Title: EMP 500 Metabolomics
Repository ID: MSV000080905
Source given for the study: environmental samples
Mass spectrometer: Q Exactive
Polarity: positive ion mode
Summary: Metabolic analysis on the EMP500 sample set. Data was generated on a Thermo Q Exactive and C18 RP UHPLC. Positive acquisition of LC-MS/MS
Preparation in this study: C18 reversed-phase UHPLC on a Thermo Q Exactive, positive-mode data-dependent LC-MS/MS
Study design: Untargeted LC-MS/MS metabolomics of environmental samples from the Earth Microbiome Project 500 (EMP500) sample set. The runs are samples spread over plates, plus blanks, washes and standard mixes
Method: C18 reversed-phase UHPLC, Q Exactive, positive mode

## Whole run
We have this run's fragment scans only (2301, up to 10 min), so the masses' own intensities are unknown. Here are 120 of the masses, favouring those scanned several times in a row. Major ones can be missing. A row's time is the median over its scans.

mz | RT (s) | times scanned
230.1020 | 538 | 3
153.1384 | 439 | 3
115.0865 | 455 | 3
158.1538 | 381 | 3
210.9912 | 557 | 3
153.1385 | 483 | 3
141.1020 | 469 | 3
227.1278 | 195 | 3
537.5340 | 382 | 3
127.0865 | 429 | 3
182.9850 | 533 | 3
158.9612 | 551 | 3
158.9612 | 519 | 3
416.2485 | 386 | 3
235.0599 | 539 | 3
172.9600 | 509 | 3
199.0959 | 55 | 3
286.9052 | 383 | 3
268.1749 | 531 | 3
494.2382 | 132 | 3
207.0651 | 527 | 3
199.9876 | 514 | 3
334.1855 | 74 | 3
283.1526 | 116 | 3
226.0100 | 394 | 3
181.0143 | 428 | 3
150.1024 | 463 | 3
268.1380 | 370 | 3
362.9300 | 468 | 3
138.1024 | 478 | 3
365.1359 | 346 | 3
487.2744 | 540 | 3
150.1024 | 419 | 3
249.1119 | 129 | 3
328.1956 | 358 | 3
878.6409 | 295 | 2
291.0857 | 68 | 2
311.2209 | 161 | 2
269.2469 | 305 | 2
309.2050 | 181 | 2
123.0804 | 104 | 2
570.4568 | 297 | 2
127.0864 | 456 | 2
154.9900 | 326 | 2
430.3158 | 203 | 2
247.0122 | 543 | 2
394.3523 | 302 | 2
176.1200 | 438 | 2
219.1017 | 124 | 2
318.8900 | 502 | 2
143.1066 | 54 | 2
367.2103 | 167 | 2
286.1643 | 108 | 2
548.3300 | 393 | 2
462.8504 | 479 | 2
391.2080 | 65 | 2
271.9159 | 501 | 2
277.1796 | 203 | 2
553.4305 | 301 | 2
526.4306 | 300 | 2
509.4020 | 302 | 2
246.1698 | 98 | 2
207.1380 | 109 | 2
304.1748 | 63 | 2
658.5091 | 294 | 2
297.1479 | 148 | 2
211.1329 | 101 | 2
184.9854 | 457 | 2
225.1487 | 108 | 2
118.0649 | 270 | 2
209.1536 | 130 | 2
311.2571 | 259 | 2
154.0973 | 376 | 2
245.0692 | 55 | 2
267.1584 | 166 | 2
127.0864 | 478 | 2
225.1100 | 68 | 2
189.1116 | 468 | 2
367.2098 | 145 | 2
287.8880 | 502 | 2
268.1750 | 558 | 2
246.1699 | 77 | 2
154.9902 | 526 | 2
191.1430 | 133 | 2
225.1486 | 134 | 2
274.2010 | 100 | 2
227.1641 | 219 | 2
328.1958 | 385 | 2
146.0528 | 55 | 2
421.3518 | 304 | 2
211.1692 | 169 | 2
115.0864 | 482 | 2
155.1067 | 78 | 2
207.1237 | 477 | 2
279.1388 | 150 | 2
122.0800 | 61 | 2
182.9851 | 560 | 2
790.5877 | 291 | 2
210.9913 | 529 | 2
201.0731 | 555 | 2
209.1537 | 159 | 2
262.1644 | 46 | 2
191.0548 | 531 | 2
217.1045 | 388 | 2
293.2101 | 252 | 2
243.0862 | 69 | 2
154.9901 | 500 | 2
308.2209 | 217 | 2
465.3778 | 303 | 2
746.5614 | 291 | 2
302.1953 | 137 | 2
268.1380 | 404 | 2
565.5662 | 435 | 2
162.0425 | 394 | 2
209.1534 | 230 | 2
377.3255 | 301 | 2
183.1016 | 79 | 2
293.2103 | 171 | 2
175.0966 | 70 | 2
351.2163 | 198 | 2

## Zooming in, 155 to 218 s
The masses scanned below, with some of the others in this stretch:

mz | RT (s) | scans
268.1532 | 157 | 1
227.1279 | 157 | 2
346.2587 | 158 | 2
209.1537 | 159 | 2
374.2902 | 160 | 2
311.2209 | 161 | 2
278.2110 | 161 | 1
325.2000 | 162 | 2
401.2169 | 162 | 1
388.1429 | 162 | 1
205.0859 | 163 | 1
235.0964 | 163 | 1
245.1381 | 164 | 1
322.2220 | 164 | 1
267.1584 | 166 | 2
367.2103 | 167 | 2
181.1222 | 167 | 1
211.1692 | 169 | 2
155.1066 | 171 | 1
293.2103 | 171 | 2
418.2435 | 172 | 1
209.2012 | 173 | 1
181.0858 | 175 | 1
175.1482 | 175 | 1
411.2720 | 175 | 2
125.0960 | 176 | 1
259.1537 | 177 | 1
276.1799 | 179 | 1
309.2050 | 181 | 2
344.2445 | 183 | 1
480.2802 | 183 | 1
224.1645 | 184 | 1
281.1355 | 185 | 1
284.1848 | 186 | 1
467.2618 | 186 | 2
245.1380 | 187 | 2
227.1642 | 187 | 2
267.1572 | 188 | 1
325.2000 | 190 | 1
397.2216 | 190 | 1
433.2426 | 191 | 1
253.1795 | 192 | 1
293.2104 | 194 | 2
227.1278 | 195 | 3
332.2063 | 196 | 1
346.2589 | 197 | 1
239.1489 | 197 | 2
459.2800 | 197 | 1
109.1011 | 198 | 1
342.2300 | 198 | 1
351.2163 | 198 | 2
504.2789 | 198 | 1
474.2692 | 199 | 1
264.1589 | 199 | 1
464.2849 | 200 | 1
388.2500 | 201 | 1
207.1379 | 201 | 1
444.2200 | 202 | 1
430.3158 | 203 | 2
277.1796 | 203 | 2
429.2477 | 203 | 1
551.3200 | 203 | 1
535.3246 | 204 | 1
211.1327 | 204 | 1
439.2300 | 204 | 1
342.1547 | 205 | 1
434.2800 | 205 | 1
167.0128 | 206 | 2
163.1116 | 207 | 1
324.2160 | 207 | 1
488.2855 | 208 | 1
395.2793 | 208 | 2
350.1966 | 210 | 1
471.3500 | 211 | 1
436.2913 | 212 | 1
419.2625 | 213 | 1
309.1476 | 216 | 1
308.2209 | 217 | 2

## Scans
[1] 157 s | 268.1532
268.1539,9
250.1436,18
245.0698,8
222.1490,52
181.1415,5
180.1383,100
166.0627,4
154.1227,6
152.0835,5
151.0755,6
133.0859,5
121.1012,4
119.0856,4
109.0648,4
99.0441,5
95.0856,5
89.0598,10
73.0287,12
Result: Ion C14H22NO4+, likely [M+H]+ of C14H21NO4; structure open. Class: Carboxylic acids and derivatives.
Peaks: 268.1539: C14H22NO4+ precursor; 250.1436: C14H20NO3+ (loss of H2O); 222.1490: C13H20NO2+ (loss of CH2O2); 180.1383: C11H18NO+ (loss of C3H4O3); 154.1227: C9H16NO+; 151.0755: C9H11O2+; 121.1012: C9H13+; 119.0856: C9H11+; 109.0648: C7H9O+; 99.0441: C5H7O2+; 95.0856: C7H11+; 73.0287: C3H5O2+

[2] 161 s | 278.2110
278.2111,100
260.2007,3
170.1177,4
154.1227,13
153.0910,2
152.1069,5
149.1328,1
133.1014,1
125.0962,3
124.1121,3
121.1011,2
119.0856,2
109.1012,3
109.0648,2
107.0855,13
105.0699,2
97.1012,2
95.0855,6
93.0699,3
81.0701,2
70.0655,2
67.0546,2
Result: Ion formula C17H28NO2+; adduct and structure open.
Peaks: 278.2111: C17H28NO2+ precursor; 260.2007: C17H26NO+ (loss of H2O); 170.1177: C9H16NO2+; 154.1227: C9H16NO+; 153.0910: C9H13O2+; 152.1069: C9H14NO+; 149.1328: C11H17+; 133.1014: C10H13+; 125.0962: C8H13O+; 124.1121: C8H14N+; 121.1011: C9H13+; 119.0856: C9H11+; 109.1012: C8H13+; 109.0648: C7H9O+; 107.0855: C8H11+; 105.0699: C8H9+; 97.1012: C7H13+; 95.0855: C7H11+; 93.0699: C7H9+; 81.0701: C6H9+; 70.0655: C4H8N+; 67.0546: C5H7+

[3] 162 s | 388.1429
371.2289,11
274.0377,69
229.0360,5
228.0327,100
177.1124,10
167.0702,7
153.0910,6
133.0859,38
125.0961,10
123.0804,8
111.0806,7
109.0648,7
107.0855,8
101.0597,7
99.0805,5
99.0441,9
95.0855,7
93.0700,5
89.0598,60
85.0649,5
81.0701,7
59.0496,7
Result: By mass alone: 133.0859 C6H13O3+, 125.0961 C8H13O+, 123.0804 C8H11O+, 111.0806 C7H11O+, 109.0648 C7H9O+, 107.0855 C8H11+, 101.0597 C5H9O2+, 99.0441 C5H7O2+, 95.0855 C7H11+, 89.0598 C4H9O2+, 85.0649 C5H9O+, 81.0701 C6H9+, 59.0496 C3H7O+. Ranked ion formulas (unconfirmed): C17H26NO7S+, score 0.16. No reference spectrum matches.

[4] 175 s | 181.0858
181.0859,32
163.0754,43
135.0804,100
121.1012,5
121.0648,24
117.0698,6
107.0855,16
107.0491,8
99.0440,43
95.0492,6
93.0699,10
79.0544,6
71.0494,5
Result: Level 3: related to the [M+H]+ ion of Phloroglucinol, Oc1cc(O)cc(O)c1, with +C4H6 (+54.0470 Da). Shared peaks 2, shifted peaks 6. So [M+H]+ of C10H12O3. Treat the relationship as a lead only.
Peaks: 181.0859: C10H13O3+ precursor; 163.0754: C10H11O2+ (loss of H2O); 135.0804: C9H11O+ (loss of CH2O2); 121.0648: C8H9O+ (loss of C2H4O2); 107.0855: C8H11+ (loss of C2H2O3); 99.0440: C5H7O2+ (loss of C5H6O); 71.0494: C4H7O+

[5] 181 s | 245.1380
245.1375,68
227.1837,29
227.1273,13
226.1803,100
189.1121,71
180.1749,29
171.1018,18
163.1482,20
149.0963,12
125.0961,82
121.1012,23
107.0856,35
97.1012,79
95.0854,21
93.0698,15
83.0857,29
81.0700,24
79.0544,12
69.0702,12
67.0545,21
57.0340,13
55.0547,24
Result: Ion formula C12H21O5+; adduct and structure open.
Peaks: 245.1375: C12H21O5+ precursor; 227.1273: C12H19O4+ (loss of H2O); 189.1121: C9H17O4+ (loss of C3H4O); 171.1018: C9H15O3+ (loss of C3H6O2); 149.0963: C10H13O+; 125.0961: C8H13O+; 121.1012: C9H13+; 107.0856: C8H11+; 97.1012: C7H13+; 95.0854: C7H11+; 93.0698: C7H9+; 83.0857: C6H11+; 81.0700: C6H9+; 79.0544: C6H7+; 69.0702: C5H9+; 67.0545: C5H7+; 57.0340: C3H5O+; 55.0547: C4H7+

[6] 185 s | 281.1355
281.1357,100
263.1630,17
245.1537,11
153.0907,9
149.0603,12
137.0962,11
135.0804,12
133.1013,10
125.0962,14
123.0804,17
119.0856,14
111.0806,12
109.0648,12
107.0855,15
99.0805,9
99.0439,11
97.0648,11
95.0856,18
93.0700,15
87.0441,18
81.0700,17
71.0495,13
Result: Ion formula C13H22NaO5+; adduct and structure open. Another ion of the same compound would help confirm this.
Peaks: 281.1357: C13H22NaO5+ precursor; 153.0907: C9H13O2+; 149.0603: C9H9O2+; 137.0962: C9H13O+; 135.0804: C9H11O+; 133.1013: C10H13+; 125.0962: C8H13O+; 123.0804: C8H11O+; 119.0856: C9H11+; 111.0806: C7H11O+; 109.0648: C7H9O+; 107.0855: C8H11+; 99.0805: C6H11O+; 99.0439: C5H7O2+; 97.0648: C6H9O+; 95.0856: C7H11+; 93.0700: C7H9+; 87.0441: C4H7O2+; 81.0700: C6H9+; 71.0495: C4H7O+

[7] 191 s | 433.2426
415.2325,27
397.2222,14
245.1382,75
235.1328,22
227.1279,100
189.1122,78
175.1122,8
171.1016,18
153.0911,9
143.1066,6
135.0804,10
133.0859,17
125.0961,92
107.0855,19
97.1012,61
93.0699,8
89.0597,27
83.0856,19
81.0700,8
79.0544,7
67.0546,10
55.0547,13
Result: Ion formula probably C21H37O9+.
Peaks: 415.2325: C21H35O8+ (loss of H2O); 397.2222: C21H33O7+ (loss of 2 H2O); 245.1382: C12H21O5+; 235.1328: C14H19O3+; 227.1279: C12H19O4+; 189.1122: C9H17O4+; 175.1122: C12H15O+; 171.1016: C9H15O3+; 153.0911: C9H13O2+; 143.1066: C8H15O2+; 135.0804: C9H11O+; 133.0859: C6H13O3+; 125.0961: C8H13O+; 107.0855: C8H11+; 97.1012: C7H13+; 93.0699: C7H9+; 89.0597: C4H9O2+; 83.0856: C6H11+; 81.0700: C6H9+; 79.0544: C6H7+; 67.0546: C5H7+; 55.0547: C4H7+

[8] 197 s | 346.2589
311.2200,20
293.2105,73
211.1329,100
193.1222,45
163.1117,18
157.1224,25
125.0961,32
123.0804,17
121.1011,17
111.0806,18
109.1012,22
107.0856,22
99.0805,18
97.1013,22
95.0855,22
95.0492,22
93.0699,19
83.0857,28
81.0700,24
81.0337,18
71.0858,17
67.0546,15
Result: Ion C18H36NO5+, likely [M+NH4]+ of C18H32O5; structure open.
Peaks: 311.2200: C18H31O4+ (loss of H2O + NH3); 293.2105: C18H29O3+ (loss of 2 H2O + NH3); 163.1117: C11H15O+; 157.1224: C9H17O2+; 125.0961: C8H13O+; 123.0804: C8H11O+; 121.1011: C9H13+; 111.0806: C7H11O+; 109.1012: C8H13+; 107.0856: C8H11+; 99.0805: C6H11O+; 97.1013: C7H13+; 95.0855: C7H11+; 95.0492: C6H7O+; 93.0699: C7H9+; 83.0857: C6H11+; 81.0700: C6H9+; 81.0337: C5H5O+; 71.0858: C5H11+; 67.0546: C5H7+

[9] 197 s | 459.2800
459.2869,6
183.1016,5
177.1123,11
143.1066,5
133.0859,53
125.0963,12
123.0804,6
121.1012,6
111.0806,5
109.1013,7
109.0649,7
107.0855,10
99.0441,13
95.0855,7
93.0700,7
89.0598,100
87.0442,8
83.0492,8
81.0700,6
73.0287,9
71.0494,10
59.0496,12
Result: Likely decaethylene glycol, OCCOCCOCCOCCOCCOCCOCCOCCOCCOCCO (C20H42O11, [M+H]+). Class: Organooxygen compounds.
Ranked candidates for C20H42O11 [M+H]+: decaethylene glycol, OCCOCCOCCOCCOCCOCCOCCOCCOCCOCCO: 0.82; something else: 0.18
Peaks: 183.1016: C10H15O3+; 177.1123: C8H17O4+; 143.1066: C8H15O2+; 133.0859: C6H13O3+; 125.0963: C8H13O+; 123.0804: C8H11O+; 121.1012: C9H13+; 111.0806: C7H11O+; 109.1013: C8H13+; 109.0649: C7H9O+; 107.0855: C8H11+; 99.0441: C5H7O2+; 95.0855: C7H11+; 93.0700: C7H9+; 89.0598: C4H9O2+; 87.0442: C4H7O2+; 83.0492: C5H7O+; 81.0700: C6H9+; 73.0287: C3H5O2+; 71.0494: C4H7O+; 59.0496: C3H7O+

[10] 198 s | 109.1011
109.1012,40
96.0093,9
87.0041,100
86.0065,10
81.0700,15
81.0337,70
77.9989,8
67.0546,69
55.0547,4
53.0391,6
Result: Ion formula C8H13+; adduct and structure open. Much of the strong signal is not assigned to this ion.

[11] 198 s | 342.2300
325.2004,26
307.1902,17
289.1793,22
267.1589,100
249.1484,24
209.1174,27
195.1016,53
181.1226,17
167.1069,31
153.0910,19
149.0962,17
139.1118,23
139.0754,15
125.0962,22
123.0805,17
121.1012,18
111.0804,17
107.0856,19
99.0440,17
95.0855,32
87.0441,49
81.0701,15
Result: By mass alone: 149.0962 C10H13O+, 139.1118 C9H15O+, 125.0962 C8H13O+, 123.0805 C8H11O+, 121.1012 C9H13+, 107.0856 C8H11+, 95.0855 C7H11+, 87.0441 C4H7O2+, 81.0701 C6H9+. Formula: undetermined. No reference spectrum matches.

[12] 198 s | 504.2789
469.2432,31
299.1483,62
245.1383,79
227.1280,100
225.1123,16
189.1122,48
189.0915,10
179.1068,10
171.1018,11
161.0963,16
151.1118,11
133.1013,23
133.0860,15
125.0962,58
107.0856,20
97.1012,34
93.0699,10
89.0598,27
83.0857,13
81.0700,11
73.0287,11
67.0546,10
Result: Losses from the precursor: H2O + NH3 to 469.2432. Ranked ion formulas (unconfirmed): C24H42NO10+, score 0.70. If right, neutral C24H38O10, [M+NH4]+. If C24H42NO10+: assigned product ions: 469.2432 C24H37O9+, 299.1483 C15H23O6+, 245.1383 C12H21O5+, 227.1280 C12H19O4+, 225.1123 C12H17O4+, 189.1122 C9H17O4+, 189.0915 C12H13O2+, 179.1068 C11H15O2+, 171.1018 C9H15O3+, 161.0963 C11H13O+, 151.1118 C10H15O+, 133.1013 C10H13+, 133.0860 C6H13O3+, 125.0962 C8H13O+, 107.0856 C8H11+, 97.1012 C7H13+, 93.0699 C7H9+, 89.0598 C4H9O2+, 83.0857 C6H11+, 81.0700 C6H9+, 73.0287 C3H5O2+, 67.0546 C5H7+. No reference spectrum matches.

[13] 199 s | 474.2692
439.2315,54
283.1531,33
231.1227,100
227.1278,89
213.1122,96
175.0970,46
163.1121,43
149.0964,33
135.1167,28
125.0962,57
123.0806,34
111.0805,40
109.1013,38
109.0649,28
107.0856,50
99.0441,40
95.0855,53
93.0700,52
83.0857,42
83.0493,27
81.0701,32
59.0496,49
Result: Ion formula probably C23H40NO9+. Another ion of the same compound would help confirm this.
Peaks: 439.2315: C23H35O8+ (loss of H2O + NH3); 283.1531: C15H23O5+; 231.1227: C11H19O5+; 227.1278: C12H19O4+; 213.1122: C11H17O4+; 175.0970: C8H15O4+; 163.1121: C11H15O+; 149.0964: C10H13O+; 135.1167: C10H15+; 125.0962: C8H13O+; 123.0806: C8H11O+; 111.0805: C7H11O+; 109.1013: C8H13+; 109.0649: C7H9O+; 107.0856: C8H11+; 99.0441: C5H7O2+; 95.0855: C7H11+; 93.0700: C7H9+; 83.0857: C6H11+; 83.0493: C5H7O+; 81.0701: C6H9+; 59.0496: C3H7O+

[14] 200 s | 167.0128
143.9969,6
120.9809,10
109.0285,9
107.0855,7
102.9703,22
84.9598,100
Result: Reads as calcium adduct ion (CaC5H7N2O2+).

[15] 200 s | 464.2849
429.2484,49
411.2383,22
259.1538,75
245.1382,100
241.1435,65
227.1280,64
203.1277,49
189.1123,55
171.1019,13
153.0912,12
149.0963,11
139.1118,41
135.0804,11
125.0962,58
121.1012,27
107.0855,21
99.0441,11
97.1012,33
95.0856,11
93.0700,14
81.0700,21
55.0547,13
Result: Ion formula probably C22H42NO9+.
Peaks: 429.2484: C22H37O8+ (loss of H2O + NH3); 411.2383: C22H35O7+ (loss of 2 H2O + NH3); 259.1538: C13H23O5+; 245.1382: C12H21O5+; 241.1435: C13H21O4+; 227.1280: C12H19O4+; 203.1277: C10H19O4+; 189.1123: C9H17O4+; 171.1019: C9H15O3+; 153.0912: C9H13O2+; 149.0963: C10H13O+; 139.1118: C9H15O+; 135.0804: C9H11O+; 125.0962: C8H13O+; 121.1012: C9H13+; 107.0855: C8H11+; 99.0441: C5H7O2+; 97.1012: C7H13+; 95.0856: C7H11+; 93.0700: C7H9+; 81.0700: C6H9+; 55.0547: C4H7+

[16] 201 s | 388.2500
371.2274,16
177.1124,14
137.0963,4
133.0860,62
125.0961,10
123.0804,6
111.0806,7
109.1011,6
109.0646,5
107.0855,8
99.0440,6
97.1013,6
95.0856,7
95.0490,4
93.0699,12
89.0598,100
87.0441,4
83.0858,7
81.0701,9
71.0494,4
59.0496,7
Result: Ion formula probably C23H34NO4+. This scan alone may not settle the call.
Peaks: 137.0963: C9H13O+; 125.0961: C8H13O+; 123.0804: C8H11O+; 111.0806: C7H11O+; 109.1011: C8H13+; 109.0646: C7H9O+; 107.0855: C8H11+; 99.0440: C5H7O2+; 97.1013: C7H13+; 95.0856: C7H11+; 95.0490: C6H7O+; 93.0699: C7H9+; 87.0441: C4H7O2+; 83.0858: C6H11+; 81.0701: C6H9+; 71.0494: C4H7O+; 59.0496: C3H7O+

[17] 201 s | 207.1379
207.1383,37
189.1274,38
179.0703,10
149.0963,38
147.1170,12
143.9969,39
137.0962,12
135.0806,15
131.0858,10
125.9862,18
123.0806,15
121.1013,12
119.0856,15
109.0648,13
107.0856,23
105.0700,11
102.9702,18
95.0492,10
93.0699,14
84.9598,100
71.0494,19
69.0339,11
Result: Ion formula C13H19O2+; adduct and structure open.
Peaks: 207.1383: C13H19O2+ precursor; 189.1274: C13H17O+ (loss of H2O); 149.0963: C10H13O+ (loss of C3H6O); 147.1170: C11H15+ (loss of C2H4O2); 137.0962: C9H13O+ (loss of C4H6O); 135.0806: C9H11O+ (loss of C4H8O); 131.0858: C10H11+ (loss of C3H8O2); 123.0806: C8H11O+ (loss of C5H8O); 121.1013: C9H13+ (loss of C4H6O2); 119.0856: C9H11+ (loss of C4H8O2); 109.0648: C7H9O+ (loss of C6H10O); 107.0856: C8H11+; 105.0700: C8H9+; 95.0492: C6H7O+; 93.0699: C7H9+; 71.0494: C4H7O+; 69.0339: C4H5O+

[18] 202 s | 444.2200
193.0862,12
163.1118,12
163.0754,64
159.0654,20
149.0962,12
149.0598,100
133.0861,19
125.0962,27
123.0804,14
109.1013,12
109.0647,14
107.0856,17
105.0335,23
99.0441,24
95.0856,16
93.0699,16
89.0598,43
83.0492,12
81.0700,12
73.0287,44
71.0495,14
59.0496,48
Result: Ion C21H34NO9+, likely [M+NH4]+ of C21H30O9; structure open.
Peaks: 193.0862: C11H13O3+; 163.1118: C11H15O+; 163.0754: C10H11O2+; 159.0654: C7H11O4+; 149.0962: C10H13O+; 149.0598: C9H9O2+; 133.0861: C6H13O3+; 125.0962: C8H13O+; 123.0804: C8H11O+; 109.1013: C8H13+; 109.0647: C7H9O+; 107.0856: C8H11+; 105.0335: C7H5O+; 99.0441: C5H7O2+; 95.0856: C7H11+; 93.0699: C7H9+; 89.0598: C4H9O2+; 83.0492: C5H7O+; 81.0700: C6H9+; 73.0287: C3H5O2+; 71.0495: C4H7O+; 59.0496: C3H7O+

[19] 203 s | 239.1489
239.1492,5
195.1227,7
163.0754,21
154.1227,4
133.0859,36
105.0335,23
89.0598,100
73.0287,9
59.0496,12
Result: Tentatively pentaethylene glycol, OCCOCCOCCOCCOCCO (C10H22O6, [M+H]+). Class: Organooxygen compounds.
Ranked candidates for C10H22O6 [M+H]+: pentaethylene glycol, OCCOCCOCCOCCOCCO: 0.65; something else: 0.35
Peaks: 239.1492: C10H23O6+ precursor; 195.1227: C8H19O5+ (loss of C2H4O); 133.0859: C6H13O3+; 105.0335: C7H5O+; 89.0598: C4H9O2+; 73.0287: C3H5O2+; 59.0496: C3H7O+

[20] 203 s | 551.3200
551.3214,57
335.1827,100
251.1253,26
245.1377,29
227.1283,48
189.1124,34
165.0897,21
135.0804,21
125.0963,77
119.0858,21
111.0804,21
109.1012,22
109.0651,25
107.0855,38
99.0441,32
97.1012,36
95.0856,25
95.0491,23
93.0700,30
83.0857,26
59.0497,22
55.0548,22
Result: By mass alone: 125.0963 C8H13O+, 119.0858 C9H11+, 109.1012 C8H13+, 109.0651 C7H9O+, 107.0855 C8H11+, 99.0441 C5H7O2+, 97.1012 C7H13+, 95.0856 C7H11+, 93.0700 C7H9+, 83.0857 C6H11+, 59.0497 C3H7O+, 55.0548 C4H7+. Formula: undetermined. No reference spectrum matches.

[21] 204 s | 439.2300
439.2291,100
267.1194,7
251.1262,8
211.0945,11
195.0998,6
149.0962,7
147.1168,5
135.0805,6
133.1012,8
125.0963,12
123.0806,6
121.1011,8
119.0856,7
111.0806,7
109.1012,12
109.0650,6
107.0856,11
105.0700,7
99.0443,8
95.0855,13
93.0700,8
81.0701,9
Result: Ion C21H36NaO8+, likely [M+Na]+ of C21H36O8; structure open. This scan alone may not settle the call.
Peaks: 439.2291: C21H36NaO8+ precursor; 267.1194: C12H20NaO5+; 251.1262: C12H20NaO4+; 211.0945: C9H16NaO4+; 195.0998: C9H16NaO3+; 149.0962: C10H13O+; 147.1168: C11H15+; 135.0805: C9H11O+; 133.1012: C10H13+; 125.0963: C8H13O+; 123.0806: C8H11O+; 121.1011: C9H13+; 119.0856: C9H11+; 111.0806: C7H11O+; 109.1012: C8H13+; 109.0650: C7H9O+; 107.0856: C8H11+; 105.0700: C8H9+; 99.0443: C5H7O2+; 95.0855: C7H11+; 93.0700: C7H9+; 81.0701: C6H9+

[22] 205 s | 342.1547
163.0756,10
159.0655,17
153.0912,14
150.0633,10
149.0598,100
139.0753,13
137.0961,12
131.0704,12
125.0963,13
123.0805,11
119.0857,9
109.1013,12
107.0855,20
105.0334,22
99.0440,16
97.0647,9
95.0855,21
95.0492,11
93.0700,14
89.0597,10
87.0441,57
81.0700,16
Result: Ion C16H24NO7+, likely [M+NH4]+ of C16H20O7; structure open. Class: Benzene and substituted derivatives.
Peaks: 163.0756: C10H11O2+; 159.0655: C7H11O4+; 153.0912: C9H13O2+; 149.0598: C9H9O2+; 139.0753: C8H11O2+; 137.0961: C9H13O+; 131.0704: C6H11O3+; 125.0963: C8H13O+; 123.0805: C8H11O+; 119.0857: C9H11+; 109.1013: C8H13+; 107.0855: C8H11+; 105.0334: C7H5O+; 99.0440: C5H7O2+; 97.0647: C6H9O+; 95.0855: C7H11+; 95.0492: C6H7O+; 93.0700: C7H9+; 89.0597: C4H9O2+; 87.0441: C4H7O2+; 81.0700: C6H9+

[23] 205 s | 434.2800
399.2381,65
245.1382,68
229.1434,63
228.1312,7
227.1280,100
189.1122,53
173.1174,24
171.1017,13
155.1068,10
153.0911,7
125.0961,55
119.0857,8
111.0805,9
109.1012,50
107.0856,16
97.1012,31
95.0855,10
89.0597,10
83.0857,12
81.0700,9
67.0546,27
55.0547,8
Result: By mass alone: 173.1174 C9H17O3+, 171.1017 C9H15O3+, 155.1068 C9H15O2+, 125.0961 C8H13O+, 119.0857 C9H11+, 111.0805 C7H11O+, 109.1012 C8H13+, 107.0856 C8H11+, 97.1012 C7H13+, 95.0855 C7H11+, 89.0597 C4H9O2+, 83.0857 C6H11+, 81.0700 C6H9+, 67.0546 C5H7+, 55.0547 C4H7+. Formula: undetermined. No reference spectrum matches.

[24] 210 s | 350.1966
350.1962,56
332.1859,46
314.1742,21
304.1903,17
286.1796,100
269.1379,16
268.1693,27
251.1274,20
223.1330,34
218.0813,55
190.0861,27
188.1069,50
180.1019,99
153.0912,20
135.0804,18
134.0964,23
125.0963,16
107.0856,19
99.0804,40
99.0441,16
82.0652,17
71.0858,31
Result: Ion C19H28NO5+, likely [M+H]+ of C19H27NO5; structure open.
Peaks: 350.1962: C19H28NO5+ precursor; 332.1859: C19H26NO4+ (loss of H2O); 314.1742: C19H24NO3+ (loss of 2 H2O); 304.1903: C18H26NO3+ (loss of CH2O2); 286.1796: C18H24NO2+ (loss of CH2O2 + H2O); 269.1379: C14H21O5+ (loss of C5H7N); 268.1693: C18H22NO+; 251.1274: C14H19O4+ (loss of C5H9NO); 223.1330: C13H19O3+; 218.0813: C12H12NO3+; 190.0861: C11H12NO2+; 188.1069: C12H14NO+; 180.1019: C10H14NO2+; 153.0912: C9H13O2+; 135.0804: C9H11O+; 134.0964: C9H12N+; 125.0963: C8H13O+; 107.0856: C8H11+; 99.0804: C6H11O+; 99.0441: C5H7O2+; 82.0652: C5H8N+; 71.0858: C5H11+

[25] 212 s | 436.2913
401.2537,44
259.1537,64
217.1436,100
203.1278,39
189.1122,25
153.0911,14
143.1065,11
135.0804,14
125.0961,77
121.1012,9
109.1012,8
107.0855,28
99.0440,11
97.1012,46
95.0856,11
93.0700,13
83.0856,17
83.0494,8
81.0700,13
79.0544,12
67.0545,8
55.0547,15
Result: Ion C21H42NO8+, likely [M+NH4]+ of C21H38O8; structure open.
Peaks: 401.2537: C21H37O7+ (loss of H2O + NH3); 259.1537: C13H23O5+; 217.1436: C11H21O4+; 203.1278: C10H19O4+; 189.1122: C9H17O4+; 153.0911: C9H13O2+; 143.1065: C8H15O2+; 135.0804: C9H11O+; 125.0961: C8H13O+; 121.1012: C9H13+; 109.1012: C8H13+; 107.0855: C8H11+; 99.0440: C5H7O2+; 97.1012: C7H13+; 95.0856: C7H11+; 93.0700: C7H9+; 83.0856: C6H11+; 83.0494: C5H7O+; 81.0700: C6H9+; 79.0544: C6H7+; 67.0545: C5H7+; 55.0547: C4H7+

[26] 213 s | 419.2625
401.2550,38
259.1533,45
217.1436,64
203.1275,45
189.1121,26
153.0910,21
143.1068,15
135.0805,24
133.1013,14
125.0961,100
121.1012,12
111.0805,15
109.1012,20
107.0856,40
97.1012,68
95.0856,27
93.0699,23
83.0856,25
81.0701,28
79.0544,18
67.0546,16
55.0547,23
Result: Ion C21H39O8+, likely [M+H]+ of C21H38O8; structure open.
Peaks: 401.2550: C21H37O7+ (loss of H2O); 259.1533: C13H23O5+; 217.1436: C11H21O4+; 203.1275: C10H19O4+; 189.1121: C9H17O4+; 153.0910: C9H13O2+; 143.1068: C8H15O2+; 135.0805: C9H11O+; 133.1013: C10H13+; 125.0961: C8H13O+; 121.1012: C9H13+; 111.0805: C7H11O+; 109.1012: C8H13+; 107.0856: C8H11+; 97.1012: C7H13+; 95.0856: C7H11+; 93.0699: C7H9+; 83.0856: C6H11+; 81.0701: C6H9+; 79.0544: C6H7+; 67.0546: C5H7+; 55.0547: C4H7+

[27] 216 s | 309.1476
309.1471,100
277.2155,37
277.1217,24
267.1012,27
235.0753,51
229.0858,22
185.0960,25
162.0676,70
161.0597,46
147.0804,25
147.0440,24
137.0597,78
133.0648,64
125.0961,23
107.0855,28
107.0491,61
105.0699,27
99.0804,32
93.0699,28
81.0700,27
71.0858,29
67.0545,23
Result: Ion formula C20H21O3+; adduct and structure open.
Peaks: 309.1471: C20H21O3+ precursor; 277.1217: C19H17O2+ (loss of CH4O); 267.1012: C17H15O3+ (loss of C3H6); 235.0753: C16H11O2+ (loss of C4H10O); 229.0858: C14H13O3+ (loss of C6H8); 185.0960: C13H13O+; 162.0676: C10H10O2+•; 161.0597: C10H9O2+; 147.0804: C10H11O+; 147.0440: C9H7O2+; 137.0597: C8H9O2+; 133.0648: C9H9O+; 125.0961: C8H13O+; 107.0855: C8H11+; 107.0491: C7H7O+; 105.0699: C8H9+; 99.0804: C6H11O+; 93.0699: C7H9+; 81.0700: C6H9+; 71.0858: C5H11+; 67.0545: C5H7+

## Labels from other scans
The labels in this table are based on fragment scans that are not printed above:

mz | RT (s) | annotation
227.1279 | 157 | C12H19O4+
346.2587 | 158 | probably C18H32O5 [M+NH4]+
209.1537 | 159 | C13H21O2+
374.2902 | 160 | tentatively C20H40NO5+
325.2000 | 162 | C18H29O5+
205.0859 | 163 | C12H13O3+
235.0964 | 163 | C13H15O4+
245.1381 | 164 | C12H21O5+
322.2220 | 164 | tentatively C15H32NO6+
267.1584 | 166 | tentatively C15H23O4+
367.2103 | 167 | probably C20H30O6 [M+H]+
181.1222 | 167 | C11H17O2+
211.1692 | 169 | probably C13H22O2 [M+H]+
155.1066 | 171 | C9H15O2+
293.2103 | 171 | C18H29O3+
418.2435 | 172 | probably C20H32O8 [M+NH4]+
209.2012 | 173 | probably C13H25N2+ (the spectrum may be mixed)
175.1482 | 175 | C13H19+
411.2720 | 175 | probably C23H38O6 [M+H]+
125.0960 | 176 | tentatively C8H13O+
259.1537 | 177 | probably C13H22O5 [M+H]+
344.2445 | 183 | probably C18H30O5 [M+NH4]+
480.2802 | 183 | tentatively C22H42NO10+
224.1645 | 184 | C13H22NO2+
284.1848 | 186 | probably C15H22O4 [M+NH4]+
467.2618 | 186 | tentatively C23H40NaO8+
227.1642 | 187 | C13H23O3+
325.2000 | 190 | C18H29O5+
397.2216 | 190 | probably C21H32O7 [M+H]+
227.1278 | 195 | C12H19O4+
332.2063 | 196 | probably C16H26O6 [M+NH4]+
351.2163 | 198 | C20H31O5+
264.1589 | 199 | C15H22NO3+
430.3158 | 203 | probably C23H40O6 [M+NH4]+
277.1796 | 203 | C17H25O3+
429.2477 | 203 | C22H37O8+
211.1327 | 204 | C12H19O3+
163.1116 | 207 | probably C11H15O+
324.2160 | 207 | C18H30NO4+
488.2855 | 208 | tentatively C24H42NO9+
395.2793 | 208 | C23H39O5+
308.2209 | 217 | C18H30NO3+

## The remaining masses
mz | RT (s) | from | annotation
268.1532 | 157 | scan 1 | probably C14H21NO4 [M+H]+
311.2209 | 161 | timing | probably [M+H-H2O]+ of the molecule that gives 346.2587 (C18H32O5)
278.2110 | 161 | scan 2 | C17H28NO2+
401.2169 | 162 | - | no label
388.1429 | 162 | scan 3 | no label
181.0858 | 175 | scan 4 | probably C10H12O3 [M+H]+
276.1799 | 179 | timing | probably [M+NH4]+ of the molecule that gives 259.1537 (C13H22O5)
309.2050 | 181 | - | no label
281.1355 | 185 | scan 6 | probably C13H22NaO5+
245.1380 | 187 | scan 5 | C12H21O5+
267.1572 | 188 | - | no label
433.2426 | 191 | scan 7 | tentatively C21H37O9+
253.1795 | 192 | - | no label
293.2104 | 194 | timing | probably [M+H-2H2O]+ of the molecule that gives 346.2589 (C18H32O5)
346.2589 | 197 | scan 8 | probably C18H32O5 [M+NH4]+
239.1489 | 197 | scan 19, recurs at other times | tentatively pentaethylene glycol, C10H22O6 [M+H]+, usually a lab contaminant (perhaps background, or a peak's tail)
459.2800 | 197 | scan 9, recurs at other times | likely decaethylene glycol, C20H42O11 [M+H]+, usually a lab contaminant (perhaps background, or a peak's tail)
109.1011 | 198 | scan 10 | probably C8H13+ (the spectrum may be mixed)
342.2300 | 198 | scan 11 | no label
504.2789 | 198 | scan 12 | no label
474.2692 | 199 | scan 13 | tentatively C23H40NO9+
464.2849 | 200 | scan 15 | tentatively C22H42NO9+
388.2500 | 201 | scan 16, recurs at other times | tentatively C23H34NO4+ (perhaps background, or a peak's tail)
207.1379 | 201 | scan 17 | C13H19O2+
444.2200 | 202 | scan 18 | probably C21H30O9 [M+NH4]+
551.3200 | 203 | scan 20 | no label
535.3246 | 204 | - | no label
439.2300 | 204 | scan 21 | probably C21H36O8 [M+Na]+
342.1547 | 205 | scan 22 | probably C16H20O7 [M+NH4]+
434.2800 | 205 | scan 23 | no label
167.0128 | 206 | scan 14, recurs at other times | probably a calcium adduct ion (perhaps background, or a peak's tail)
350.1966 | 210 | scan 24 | probably C19H27NO5 [M+H]+
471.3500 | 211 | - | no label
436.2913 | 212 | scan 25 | probably C21H38O8 [M+NH4]+
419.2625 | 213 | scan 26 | probably C21H38O8 [M+H]+
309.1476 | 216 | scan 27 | C20H21O3+

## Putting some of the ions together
- At 158 s, 2 masses probably come from one molecule, C18H32O5: 346.2587 [M+NH4]+ and 311.2209 [M+H-H2O]+.
- At 177 s, 2 masses probably come from one molecule, C13H22O5: 259.1537 [M+H]+ and 276.1799 [M+NH4]+.
- At 197 s, 2 masses probably come from one molecule, C18H32O5: 346.2589 [M+NH4]+ and 293.2104 [M+H-2H2O]+.